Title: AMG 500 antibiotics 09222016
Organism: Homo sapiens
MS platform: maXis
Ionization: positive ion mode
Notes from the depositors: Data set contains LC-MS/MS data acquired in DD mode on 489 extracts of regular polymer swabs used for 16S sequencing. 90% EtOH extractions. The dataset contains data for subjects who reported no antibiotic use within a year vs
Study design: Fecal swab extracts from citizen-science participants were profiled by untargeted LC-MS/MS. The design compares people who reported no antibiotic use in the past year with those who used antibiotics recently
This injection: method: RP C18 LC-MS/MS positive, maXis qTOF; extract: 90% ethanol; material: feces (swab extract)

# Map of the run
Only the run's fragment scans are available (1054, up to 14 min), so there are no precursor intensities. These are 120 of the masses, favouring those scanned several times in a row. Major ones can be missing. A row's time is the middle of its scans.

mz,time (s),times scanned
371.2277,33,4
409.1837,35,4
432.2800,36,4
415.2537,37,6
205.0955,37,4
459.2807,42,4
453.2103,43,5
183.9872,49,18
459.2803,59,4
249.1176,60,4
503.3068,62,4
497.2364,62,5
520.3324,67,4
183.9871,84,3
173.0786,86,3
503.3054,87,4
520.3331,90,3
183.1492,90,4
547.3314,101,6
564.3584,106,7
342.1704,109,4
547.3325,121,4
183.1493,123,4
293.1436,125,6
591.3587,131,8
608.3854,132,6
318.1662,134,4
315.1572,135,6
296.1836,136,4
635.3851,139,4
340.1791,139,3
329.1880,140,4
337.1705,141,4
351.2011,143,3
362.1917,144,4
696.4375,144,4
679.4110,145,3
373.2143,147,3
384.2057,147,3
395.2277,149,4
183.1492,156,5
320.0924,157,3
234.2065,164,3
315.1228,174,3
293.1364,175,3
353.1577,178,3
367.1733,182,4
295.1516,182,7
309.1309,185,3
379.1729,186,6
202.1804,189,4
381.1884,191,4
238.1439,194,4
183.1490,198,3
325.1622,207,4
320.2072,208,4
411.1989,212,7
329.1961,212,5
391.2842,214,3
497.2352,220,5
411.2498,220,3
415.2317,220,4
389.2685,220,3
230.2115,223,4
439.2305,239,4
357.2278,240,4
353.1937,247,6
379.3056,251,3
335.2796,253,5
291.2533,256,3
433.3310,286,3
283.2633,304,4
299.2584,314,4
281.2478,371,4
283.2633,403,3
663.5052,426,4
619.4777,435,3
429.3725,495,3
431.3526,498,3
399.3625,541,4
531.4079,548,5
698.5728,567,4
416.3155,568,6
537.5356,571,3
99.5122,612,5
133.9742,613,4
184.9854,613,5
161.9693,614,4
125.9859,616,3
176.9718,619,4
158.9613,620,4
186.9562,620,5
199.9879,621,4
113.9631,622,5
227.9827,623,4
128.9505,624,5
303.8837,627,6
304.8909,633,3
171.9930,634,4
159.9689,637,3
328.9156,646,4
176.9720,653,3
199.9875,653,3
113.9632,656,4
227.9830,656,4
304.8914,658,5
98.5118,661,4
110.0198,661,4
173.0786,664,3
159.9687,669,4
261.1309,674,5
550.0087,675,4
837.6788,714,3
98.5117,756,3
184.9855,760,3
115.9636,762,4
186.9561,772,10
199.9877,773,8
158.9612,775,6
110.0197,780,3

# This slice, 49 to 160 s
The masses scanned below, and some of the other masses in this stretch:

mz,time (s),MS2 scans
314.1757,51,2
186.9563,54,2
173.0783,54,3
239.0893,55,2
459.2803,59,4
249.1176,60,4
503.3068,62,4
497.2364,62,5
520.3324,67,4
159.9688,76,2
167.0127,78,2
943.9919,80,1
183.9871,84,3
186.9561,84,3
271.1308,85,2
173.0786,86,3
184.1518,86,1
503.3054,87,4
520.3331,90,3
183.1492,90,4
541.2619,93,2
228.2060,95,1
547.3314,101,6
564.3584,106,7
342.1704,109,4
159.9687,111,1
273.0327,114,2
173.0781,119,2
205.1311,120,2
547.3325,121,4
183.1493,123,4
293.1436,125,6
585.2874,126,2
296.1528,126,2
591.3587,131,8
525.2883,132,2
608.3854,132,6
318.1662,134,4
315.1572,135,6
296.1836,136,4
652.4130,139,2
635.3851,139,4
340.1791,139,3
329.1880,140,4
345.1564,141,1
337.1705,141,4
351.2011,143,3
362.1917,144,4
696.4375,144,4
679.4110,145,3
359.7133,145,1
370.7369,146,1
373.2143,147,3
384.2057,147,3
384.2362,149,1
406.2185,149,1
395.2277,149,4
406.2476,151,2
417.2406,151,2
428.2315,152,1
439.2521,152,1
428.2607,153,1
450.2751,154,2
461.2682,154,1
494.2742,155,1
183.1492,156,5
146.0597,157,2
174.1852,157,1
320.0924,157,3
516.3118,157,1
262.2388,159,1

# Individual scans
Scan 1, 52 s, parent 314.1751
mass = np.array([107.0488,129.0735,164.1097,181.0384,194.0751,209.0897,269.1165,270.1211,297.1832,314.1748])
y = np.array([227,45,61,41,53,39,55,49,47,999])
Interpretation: Ion formula C19H24NO3+; adduct and structure open.

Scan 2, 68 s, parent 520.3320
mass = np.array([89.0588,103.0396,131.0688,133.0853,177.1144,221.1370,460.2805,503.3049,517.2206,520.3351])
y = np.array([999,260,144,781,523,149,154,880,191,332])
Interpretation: Ion formula C22H50NO12+; adduct and structure open. Estimated probability 0.98.
Peaks: 89.0588 C4H9O2+; 103.0396 C4H7O3+; 133.0853 C6H13O3+; 177.1144 C11H15NO+•; 221.1370 C10H21O5+; 503.3049 C22H47O12+ (loss of NH3)

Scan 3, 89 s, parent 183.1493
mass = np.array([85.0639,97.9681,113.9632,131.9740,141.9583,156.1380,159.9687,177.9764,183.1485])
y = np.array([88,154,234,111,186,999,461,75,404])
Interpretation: C10H19N2O+; most likely C10H18N2O as [M+H]+. No structure assigned.

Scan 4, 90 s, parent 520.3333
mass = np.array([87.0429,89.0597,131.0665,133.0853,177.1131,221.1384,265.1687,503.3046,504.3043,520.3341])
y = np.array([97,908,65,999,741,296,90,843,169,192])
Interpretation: Level 3: C22H46O12 | [M+NH4]+ | undecaethylene glycol or isomer | OCCOCCOCCOCCOCCOCCOCCOCCOCCOCCOCCO.
Peaks: 87.0429 C4H7O2+; 89.0597 C4H9O2+; 133.0853 C6H13O3+; 177.1131 C8H17O4+; 221.1384 C10H21O5+; 503.3046 C22H47O12+ (loss of NH3); 520.3341 C22H50NO12+ (precursor)

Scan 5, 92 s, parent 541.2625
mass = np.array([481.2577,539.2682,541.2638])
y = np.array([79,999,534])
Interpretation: Appears at about the same time as scan 4, and the two masses fit one molecule, C22H46O12, as [M+NH4]+ there and [M+K]+ here. So this ion is probably C22H46KO12+.

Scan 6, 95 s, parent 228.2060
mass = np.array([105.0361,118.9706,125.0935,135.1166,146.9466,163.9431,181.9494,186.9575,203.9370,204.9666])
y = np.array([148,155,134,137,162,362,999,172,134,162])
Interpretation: Unassigned.

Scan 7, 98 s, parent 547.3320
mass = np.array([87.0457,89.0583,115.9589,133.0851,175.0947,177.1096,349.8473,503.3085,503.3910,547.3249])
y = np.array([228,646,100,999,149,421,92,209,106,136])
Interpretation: Likely dodecaethylene glycol, OCCOCCOCCOCCOCCOCCOCCOCCOCCOCCOCCOCCO (C24H50O13, [M+H]+).

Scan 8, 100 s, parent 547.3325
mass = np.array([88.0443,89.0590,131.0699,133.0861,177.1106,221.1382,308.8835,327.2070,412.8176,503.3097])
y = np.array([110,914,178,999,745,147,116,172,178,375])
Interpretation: Likely dodecaethylene glycol, OCCOCCOCCOCCOCCOCCOCCOCCOCCOCCOCCOCCO (C24H50O13, [M+H]+).

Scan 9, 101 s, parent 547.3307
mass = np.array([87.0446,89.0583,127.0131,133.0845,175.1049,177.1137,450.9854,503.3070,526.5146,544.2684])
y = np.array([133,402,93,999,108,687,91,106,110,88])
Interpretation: Ion formula probably C24H51O13+. This scan alone may not settle the call.

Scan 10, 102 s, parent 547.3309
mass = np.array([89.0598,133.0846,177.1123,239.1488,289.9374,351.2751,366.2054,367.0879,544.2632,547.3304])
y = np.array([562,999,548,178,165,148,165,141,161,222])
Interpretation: Ion formula probably C24H51O13+.

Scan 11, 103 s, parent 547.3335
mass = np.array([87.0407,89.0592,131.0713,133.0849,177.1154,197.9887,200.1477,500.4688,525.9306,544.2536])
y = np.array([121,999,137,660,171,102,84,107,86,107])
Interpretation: Likely dodecaethylene glycol, OCCOCCOCCOCCOCCOCCOCCOCCOCCOCCOCCOCCO (C24H50O13, [M+H]+). Estimated probability 0.82. Class: Organooxygen compounds.
Peaks: 89.0592 C4H9O2+ (*CCOCCO); 133.0849 C6H13O3+ (*CCOCCOCCO)
Possible structures for C24H50O13 [M+H]+ (probability): 0.82 dodecaethylene glycol, OCCOCCOCCOCCOCCOCCOCCOCCOCCOCCOCCOCCO; 0.08 OCCOCCOCCOCCOCCOCCCCOCCOCCOCCOCCOCCOO; 0.10 other

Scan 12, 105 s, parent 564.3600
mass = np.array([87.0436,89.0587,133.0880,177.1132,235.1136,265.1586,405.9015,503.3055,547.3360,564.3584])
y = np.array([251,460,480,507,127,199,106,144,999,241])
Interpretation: Ion formula C24H54NO13+; adduct and structure open. This scan alone may not settle the call.

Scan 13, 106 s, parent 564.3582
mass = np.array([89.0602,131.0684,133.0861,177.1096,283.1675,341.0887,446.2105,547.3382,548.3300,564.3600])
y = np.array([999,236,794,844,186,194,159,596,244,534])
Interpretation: Ion formula C24H54NO13+; adduct and structure open.

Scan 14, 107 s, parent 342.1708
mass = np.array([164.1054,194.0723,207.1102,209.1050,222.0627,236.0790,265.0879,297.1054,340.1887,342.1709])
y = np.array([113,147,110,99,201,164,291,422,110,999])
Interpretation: Ion formula probably C20H24NO4+.

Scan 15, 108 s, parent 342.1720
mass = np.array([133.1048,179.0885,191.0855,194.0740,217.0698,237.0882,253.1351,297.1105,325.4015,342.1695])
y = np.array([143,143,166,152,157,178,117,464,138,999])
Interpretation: Ion formula C20H24NO4+; adduct and structure open. This scan alone may not settle the call.

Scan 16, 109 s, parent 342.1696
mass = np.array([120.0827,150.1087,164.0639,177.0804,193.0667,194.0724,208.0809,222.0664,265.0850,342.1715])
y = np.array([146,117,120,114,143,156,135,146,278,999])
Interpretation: Ion formula C20H24NO4+; adduct and structure open.

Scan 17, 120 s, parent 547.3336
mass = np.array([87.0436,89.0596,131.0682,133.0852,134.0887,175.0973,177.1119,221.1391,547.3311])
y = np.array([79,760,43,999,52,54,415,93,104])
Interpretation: Tentatively dodecaethylene glycol, OCCOCCOCCOCCOCCOCCOCCOCCOCCOCCOCCOCCO (C24H50O13, [M+H]+). Estimated probability 0.69. Class: Organooxygen compounds.
Peaks: 87.0436 C4H7O2+; 89.0596 C4H9O2+; 133.0852 C6H13O3+; 175.0973 C8H15O4+; 177.1119 C8H17O4+; 221.1391 C10H21O5+; 547.3311 C24H51O13+ (precursor)
Possible structures for C24H50O13 [M+H]+ (probability): 0.69 dodecaethylene glycol, OCCOCCOCCOCCOCCOCCOCCOCCOCCOCCOCCOCCO; 0.31 other

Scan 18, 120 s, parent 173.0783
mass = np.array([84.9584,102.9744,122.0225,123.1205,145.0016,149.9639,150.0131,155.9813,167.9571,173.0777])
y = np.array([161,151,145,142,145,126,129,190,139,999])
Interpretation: Likely inorganic or metal-containing ion. This scan alone may not settle the call. Estimated probability 0.69.

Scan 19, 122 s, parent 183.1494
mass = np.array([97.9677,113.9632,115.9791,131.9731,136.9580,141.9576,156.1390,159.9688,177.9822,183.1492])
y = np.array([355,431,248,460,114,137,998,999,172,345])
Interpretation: C10H19N2O+; most likely C10H18N2O as [M+H]+. No structure assigned. Much of the strong signal is not assigned to this ion.

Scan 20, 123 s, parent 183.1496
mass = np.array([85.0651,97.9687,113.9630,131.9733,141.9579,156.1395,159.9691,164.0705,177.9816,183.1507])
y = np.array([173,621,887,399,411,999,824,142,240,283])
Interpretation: Ion formula probably C10H19N2O+. This scan alone may not settle the call. Much of the strong signal is not assigned to this ion.

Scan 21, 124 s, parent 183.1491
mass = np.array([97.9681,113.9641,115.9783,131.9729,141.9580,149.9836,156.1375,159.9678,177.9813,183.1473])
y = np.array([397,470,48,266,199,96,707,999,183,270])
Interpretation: C10H19N2O+; most likely C10H18N2O as [M+H]+. No structure assigned. Much of the strong signal is not assigned to this ion.

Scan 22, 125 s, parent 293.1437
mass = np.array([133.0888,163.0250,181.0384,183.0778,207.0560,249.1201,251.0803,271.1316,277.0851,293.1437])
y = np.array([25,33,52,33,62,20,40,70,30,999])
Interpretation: No annotation.

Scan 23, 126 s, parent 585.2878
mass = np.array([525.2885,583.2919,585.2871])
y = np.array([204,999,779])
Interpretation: Ion formula probably C24H50KO13+. Another ion of the same compound would help confirm this.

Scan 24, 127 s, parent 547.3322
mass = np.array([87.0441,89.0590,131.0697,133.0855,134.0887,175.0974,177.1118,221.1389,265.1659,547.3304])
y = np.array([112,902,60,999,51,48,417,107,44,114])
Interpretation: Likely dodecaethylene glycol, OCCOCCOCCOCCOCCOCCOCCOCCOCCOCCOCCOCCO (C24H50O13, [M+H]+). Estimated probability 0.71. Class: Organooxygen compounds.
Peaks: 87.0441 C4H7O2+; 89.0590 C4H9O2+ (*CCOCCO); 131.0697 C6H11O3+; 133.0855 C6H13O3+ (*CCOCCOCCO); 175.0974 C8H15O4+; 177.1118 C8H17O4+ (*CCOCCOCCOCCO); 221.1389 C10H21O5+ (*CCOCCOCCOCCOCCO); 265.1659 C12H25O6+ (*CCOCCOCCOCCOCCOCCO); 547.3304 C24H51O13+ (precursor)
Possible structures for C24H50O13 [M+H]+ (probability): 0.71 dodecaethylene glycol, OCCOCCOCCOCCOCCOCCOCCOCCOCCOCCOCCOCCO; 0.29 other

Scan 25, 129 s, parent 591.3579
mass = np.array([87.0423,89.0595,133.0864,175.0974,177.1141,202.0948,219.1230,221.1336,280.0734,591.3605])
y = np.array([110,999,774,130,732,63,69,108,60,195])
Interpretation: Likely HO-PEG13-OH, OCCOCCOCCOCCOCCOCCOCCOCCOCCOCCOCCOCCOCCO (C26H54O14, [M+H]+). This scan alone may not settle the call. Estimated probability 0.78.
Peaks: 89.0595 C4H9O2+ (*CCOCCO); 133.0864 C6H13O3+ (*CCOCCOCCO); 175.0974 C8H15O4+; 219.1230 C10H19O5+; 221.1336 C17H17+; 591.3605 C26H55O14+ (precursor)
Possible structures for C26H54O14 [M+H]+ (probability): 0.78 HO-PEG13-OH, OCCOCCOCCOCCOCCOCCOCCOCCOCCOCCOCCOCCOCCO; 0.22 other

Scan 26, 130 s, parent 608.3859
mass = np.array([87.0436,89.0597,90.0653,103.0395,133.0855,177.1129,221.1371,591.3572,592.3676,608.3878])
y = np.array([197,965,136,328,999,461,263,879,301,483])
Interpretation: Appears at about the same time as scan 25, and together they fit one molecule, C26H54O14, as [M+H]+ there and [M+NH4]+ here. Likely HO-PEG13-OH, OCCOCCOCCOCCOCCOCCOCCOCCOCCOCCOCCOCCOCCO (C26H54O14, [M+NH4]+). Estimated probability 0.83.
Peaks: 87.0436 C4H7O2+; 89.0597 C4H9O2+ (*CCOCCO); 103.0395 C4H7O3+; 133.0855 C6H13O3+ (*CCOCCOCCO); 177.1129 C8H17O4+ (*CCOCCOCCOCCO); 221.1371 C10H21O5+ (*CCOCCOCCOCCOCCO); 591.3572 C26H55O14+ (loss of NH3); 608.3878 C26H58NO14+ (precursor)
Possible structures for C26H54O14 [M+NH4]+ (probability): 0.83 HO-PEG13-OH, OCCOCCOCCOCCOCCOCCOCCOCCOCCOCCOCCOCCOCCO; 0.17 other

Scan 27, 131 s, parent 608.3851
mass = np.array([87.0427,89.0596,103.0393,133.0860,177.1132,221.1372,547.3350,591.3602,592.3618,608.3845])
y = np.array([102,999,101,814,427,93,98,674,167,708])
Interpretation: Comes out with scan 25, and together they fit one molecule, C26H54O14, as [M+H]+ there and [M+NH4]+ here. Likely HO-PEG13-OH, OCCOCCOCCOCCOCCOCCOCCOCCOCCOCCOCCOCCOCCO (C26H54O14, [M+NH4]+). Estimated probability 0.84.
Peaks: 89.0596 C4H9O2+ (*CCOCCO); 103.0393 C4H7O3+; 133.0860 C6H13O3+ (*CCOCCOCCO); 221.1372 C10H21O5+ (*CCOCCOCCOCCOCCO); 547.3350 C24H51O13+ (*OCCOCCOCCOCCOCCOCCOCCOCCOCCOCCOCCOCCO); 591.3602 C26H55O14+ (loss of NH3); 608.3845 C26H58NO14+ (precursor)
Possible structures for C26H54O14 [M+NH4]+ (probability): 0.84 HO-PEG13-OH, OCCOCCOCCOCCOCCOCCOCCOCCOCCOCCOCCOCCOCCO; 0.16 other

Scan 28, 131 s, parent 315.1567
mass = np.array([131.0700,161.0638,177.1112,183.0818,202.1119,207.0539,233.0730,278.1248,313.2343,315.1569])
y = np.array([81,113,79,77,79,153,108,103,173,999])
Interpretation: Unknown.

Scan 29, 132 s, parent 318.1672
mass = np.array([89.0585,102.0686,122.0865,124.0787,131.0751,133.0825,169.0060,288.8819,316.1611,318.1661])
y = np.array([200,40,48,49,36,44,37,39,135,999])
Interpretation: Ion formula probably C16H25NNaO4+. Another ion of the same compound would help confirm this.

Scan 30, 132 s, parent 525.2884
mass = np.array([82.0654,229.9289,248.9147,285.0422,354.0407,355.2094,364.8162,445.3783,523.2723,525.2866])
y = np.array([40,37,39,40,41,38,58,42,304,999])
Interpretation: Ion formula C22H46NaO12+; adduct and structure open. Another ion of the same compound would help confirm this.

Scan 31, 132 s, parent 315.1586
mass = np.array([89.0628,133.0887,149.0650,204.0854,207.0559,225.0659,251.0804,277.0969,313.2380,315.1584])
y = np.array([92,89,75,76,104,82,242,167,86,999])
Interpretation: Ion formula probably C19H23O4+. This spectrum alone may not be enough to confirm it.

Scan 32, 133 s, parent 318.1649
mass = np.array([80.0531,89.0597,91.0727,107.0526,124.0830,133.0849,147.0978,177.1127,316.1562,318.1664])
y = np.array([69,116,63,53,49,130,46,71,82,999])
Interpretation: Low-mass fragments fit 89.0597 C4H9O2+. Possible markers: 89.0597 (polyethylene glycol unit).

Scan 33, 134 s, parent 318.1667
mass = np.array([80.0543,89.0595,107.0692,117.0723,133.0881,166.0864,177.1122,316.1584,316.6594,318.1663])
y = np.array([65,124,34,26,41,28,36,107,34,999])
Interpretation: Low-mass fragments fit 107.0692 C4H11O3+, 89.0595 C4H9O2+. Possible markers: 89.0595 (polyethylene glycol unit).

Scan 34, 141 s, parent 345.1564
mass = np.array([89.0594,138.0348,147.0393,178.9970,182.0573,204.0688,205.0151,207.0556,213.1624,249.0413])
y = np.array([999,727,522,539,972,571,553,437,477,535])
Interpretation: Low-mass fragments fit 89.0594 C4H9O2+. Possible markers: 89.0594 (polyethylene glycol unit).

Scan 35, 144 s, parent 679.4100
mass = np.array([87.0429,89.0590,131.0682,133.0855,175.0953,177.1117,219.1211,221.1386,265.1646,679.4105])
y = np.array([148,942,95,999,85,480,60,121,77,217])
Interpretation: Ion formula C30H63O16+; adduct and structure open. Estimated probability 0.98.
Peaks: 87.0429 C4H7O2+; 89.0590 C4H9O2+; 133.0855 C6H13O3+; 175.0953 C8H15O4+; 177.1117 C8H17O4+; 219.1211 C10H19O5+; 221.1386 C10H21O5+; 265.1646 C12H25O6+; 679.4105 C30H63O16+ (precursor)

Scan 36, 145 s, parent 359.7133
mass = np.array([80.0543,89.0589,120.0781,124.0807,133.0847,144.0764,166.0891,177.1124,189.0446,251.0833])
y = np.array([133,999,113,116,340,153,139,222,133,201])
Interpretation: Low-mass fragments fit 89.0589 C4H9O2+. Possible markers: 89.0589 (polyethylene glycol unit).

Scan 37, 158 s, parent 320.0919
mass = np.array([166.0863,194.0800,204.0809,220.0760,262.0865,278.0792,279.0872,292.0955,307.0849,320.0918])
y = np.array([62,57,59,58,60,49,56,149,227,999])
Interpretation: Ion formula C19H14NO4+; adduct and structure open. Estimated probability 1.00.
Peaks: 204.0809 C15H10N+ (loss of C4H4O4); 220.0760 C15H10NO+ (loss of C4H4O3); 262.0865 C17H12NO2+ (loss of C2H2O2); 278.0792 C17H12NO3+ (loss of C2H2O); 279.0872 C17H13NO3+•; 292.0955 C18H14NO3+ (loss of CO); 307.0849 C18H13NO4+•; 320.0918 C19H14NO4+ (precursor)
Possible structures for C19H14NO4 [M]+ (probability): 0.15 Coptisine, c1c2c(cc3c1OCO3)-c1cc3ccc4c(c3c[n+]1CC2)OCO4; 0.85 other

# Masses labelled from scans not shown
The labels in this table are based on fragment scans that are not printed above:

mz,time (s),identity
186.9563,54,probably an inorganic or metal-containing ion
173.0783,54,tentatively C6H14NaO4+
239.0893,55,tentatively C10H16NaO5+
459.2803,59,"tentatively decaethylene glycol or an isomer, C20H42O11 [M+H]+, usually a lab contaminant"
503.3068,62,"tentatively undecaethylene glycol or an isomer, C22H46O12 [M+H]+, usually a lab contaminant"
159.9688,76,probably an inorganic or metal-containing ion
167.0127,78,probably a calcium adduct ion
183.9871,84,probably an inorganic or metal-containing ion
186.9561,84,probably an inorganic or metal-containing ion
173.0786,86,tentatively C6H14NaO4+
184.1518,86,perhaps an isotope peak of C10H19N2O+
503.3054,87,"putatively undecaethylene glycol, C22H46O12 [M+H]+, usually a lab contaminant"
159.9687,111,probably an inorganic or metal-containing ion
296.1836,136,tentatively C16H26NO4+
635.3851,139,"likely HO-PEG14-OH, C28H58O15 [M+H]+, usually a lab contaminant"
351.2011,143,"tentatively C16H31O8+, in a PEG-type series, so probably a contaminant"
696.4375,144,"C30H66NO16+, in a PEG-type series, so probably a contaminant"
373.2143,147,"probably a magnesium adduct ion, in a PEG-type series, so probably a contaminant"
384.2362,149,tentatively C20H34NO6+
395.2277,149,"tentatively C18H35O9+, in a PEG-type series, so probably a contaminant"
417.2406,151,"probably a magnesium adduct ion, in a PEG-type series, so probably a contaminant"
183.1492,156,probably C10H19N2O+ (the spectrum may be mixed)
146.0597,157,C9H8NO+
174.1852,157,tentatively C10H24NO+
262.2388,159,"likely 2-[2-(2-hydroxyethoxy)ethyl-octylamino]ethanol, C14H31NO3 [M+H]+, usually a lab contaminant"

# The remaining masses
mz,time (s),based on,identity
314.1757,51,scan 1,probably C19H24NO3+
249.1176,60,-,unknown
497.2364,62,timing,"probably [M+K]+ of the molecule that gives 459.2803 (tentatively decaethylene glycol or an isomer), usually a lab contaminant"
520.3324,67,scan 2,C22H50NO12+
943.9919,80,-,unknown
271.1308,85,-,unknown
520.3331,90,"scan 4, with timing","probably [M+NH4]+ of the molecule that gives 503.3054 (putatively undecaethylene glycol), usually a lab contaminant"
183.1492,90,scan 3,probably C10H18N2O [M+H]+
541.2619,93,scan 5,tentatively C22H46KO12+ (the spectrum may be mixed)
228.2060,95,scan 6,unknown
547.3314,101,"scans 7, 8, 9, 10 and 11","likely dodecaethylene glycol, C24H50O13 [M+H]+, usually a lab contaminant"
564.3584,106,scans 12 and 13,"probably C24H54NO13+, in a PEG-type series, so probably a contaminant"
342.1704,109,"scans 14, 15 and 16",tentatively C20H24NO4+
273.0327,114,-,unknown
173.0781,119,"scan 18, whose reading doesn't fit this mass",unknown
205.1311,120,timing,probably [M+Na]+ of the molecule that gives 183.1493 (C10H18N2O)
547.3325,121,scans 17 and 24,"likely dodecaethylene glycol, C24H50O13 [M+H]+, usually a lab contaminant"
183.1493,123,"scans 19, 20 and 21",probably C10H18N2O [M+H]+ (the spectrum may be mixed)
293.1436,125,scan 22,unknown
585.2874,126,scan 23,tentatively C24H50KO13+
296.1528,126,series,"likely an ethoxylated polymer, one of a series with steps of C2H4O"
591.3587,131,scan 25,"likely HO-PEG13-OH, C26H54O14 [M+H]+, usually a lab contaminant"
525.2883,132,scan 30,probably C22H46NaO12+
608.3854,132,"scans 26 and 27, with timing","probably [M+NH4]+ of the molecule that gives 591.3587 (likely HO-PEG13-OH), usually a lab contaminant"
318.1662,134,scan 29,"tentatively C16H25NNaO4+, in a PEG-type series, so probably a contaminant"
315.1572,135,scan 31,tentatively C19H23O4+
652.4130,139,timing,"probably [M+NH4]+ of the molecule that gives 635.3851 (likely HO-PEG14-OH), usually a lab contaminant"
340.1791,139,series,"likely an ethoxylated polymer, one of a series with steps of C2H4O"
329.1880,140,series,"likely an ethoxylated polymer, one of a series with steps of C2H4O"
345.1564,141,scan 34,unknown
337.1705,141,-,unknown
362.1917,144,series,"likely an ethoxylated polymer, one of a series with steps of C2H4O"
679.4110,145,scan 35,C30H63O16+
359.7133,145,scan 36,unknown
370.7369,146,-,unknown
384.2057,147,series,"likely an ethoxylated polymer, one of a series with steps of C2H4O"
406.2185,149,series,"likely an ethoxylated polymer, one of a series with steps of C2H4O"
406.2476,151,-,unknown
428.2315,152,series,"likely an ethoxylated polymer, one of a series with steps of C2H4O"
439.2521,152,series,"likely an ethoxylated polymer, one of a series with steps of C2H4O"
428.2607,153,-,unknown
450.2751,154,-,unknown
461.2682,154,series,"likely an ethoxylated polymer, one of a series with steps of C2H4O"
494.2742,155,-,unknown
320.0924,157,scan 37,C19H14NO4+
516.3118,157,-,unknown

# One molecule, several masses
- At 59 s, 2 masses probably come from one molecule, tentatively decaethylene glycol or an isomer (C20H42O11), usually a lab contaminant: 459.2803 [M+H]+ and 497.2364 [M+K]+.
- At 87 s, 2 masses probably come from one molecule, putatively undecaethylene glycol (C22H46O12), usually a lab contaminant: 503.3054 [M+H]+ and 520.3331 [M+NH4]+.
- At 123 s, 2 masses probably come from one molecule, C10H18N2O: 183.1493 [M+H]+ and 205.1311 [M+Na]+.
- At 131 s, 2 masses probably come from one molecule, likely HO-PEG13-OH (C26H54O14), usually a lab contaminant: 591.3587 [M+H]+ and 608.3854 [M+NH4]+.
- At 139 s, 2 masses probably come from one molecule, likely HO-PEG14-OH (C28H58O15), usually a lab contaminant: 635.3851 [M+H]+ and 652.4130 [M+NH4]+.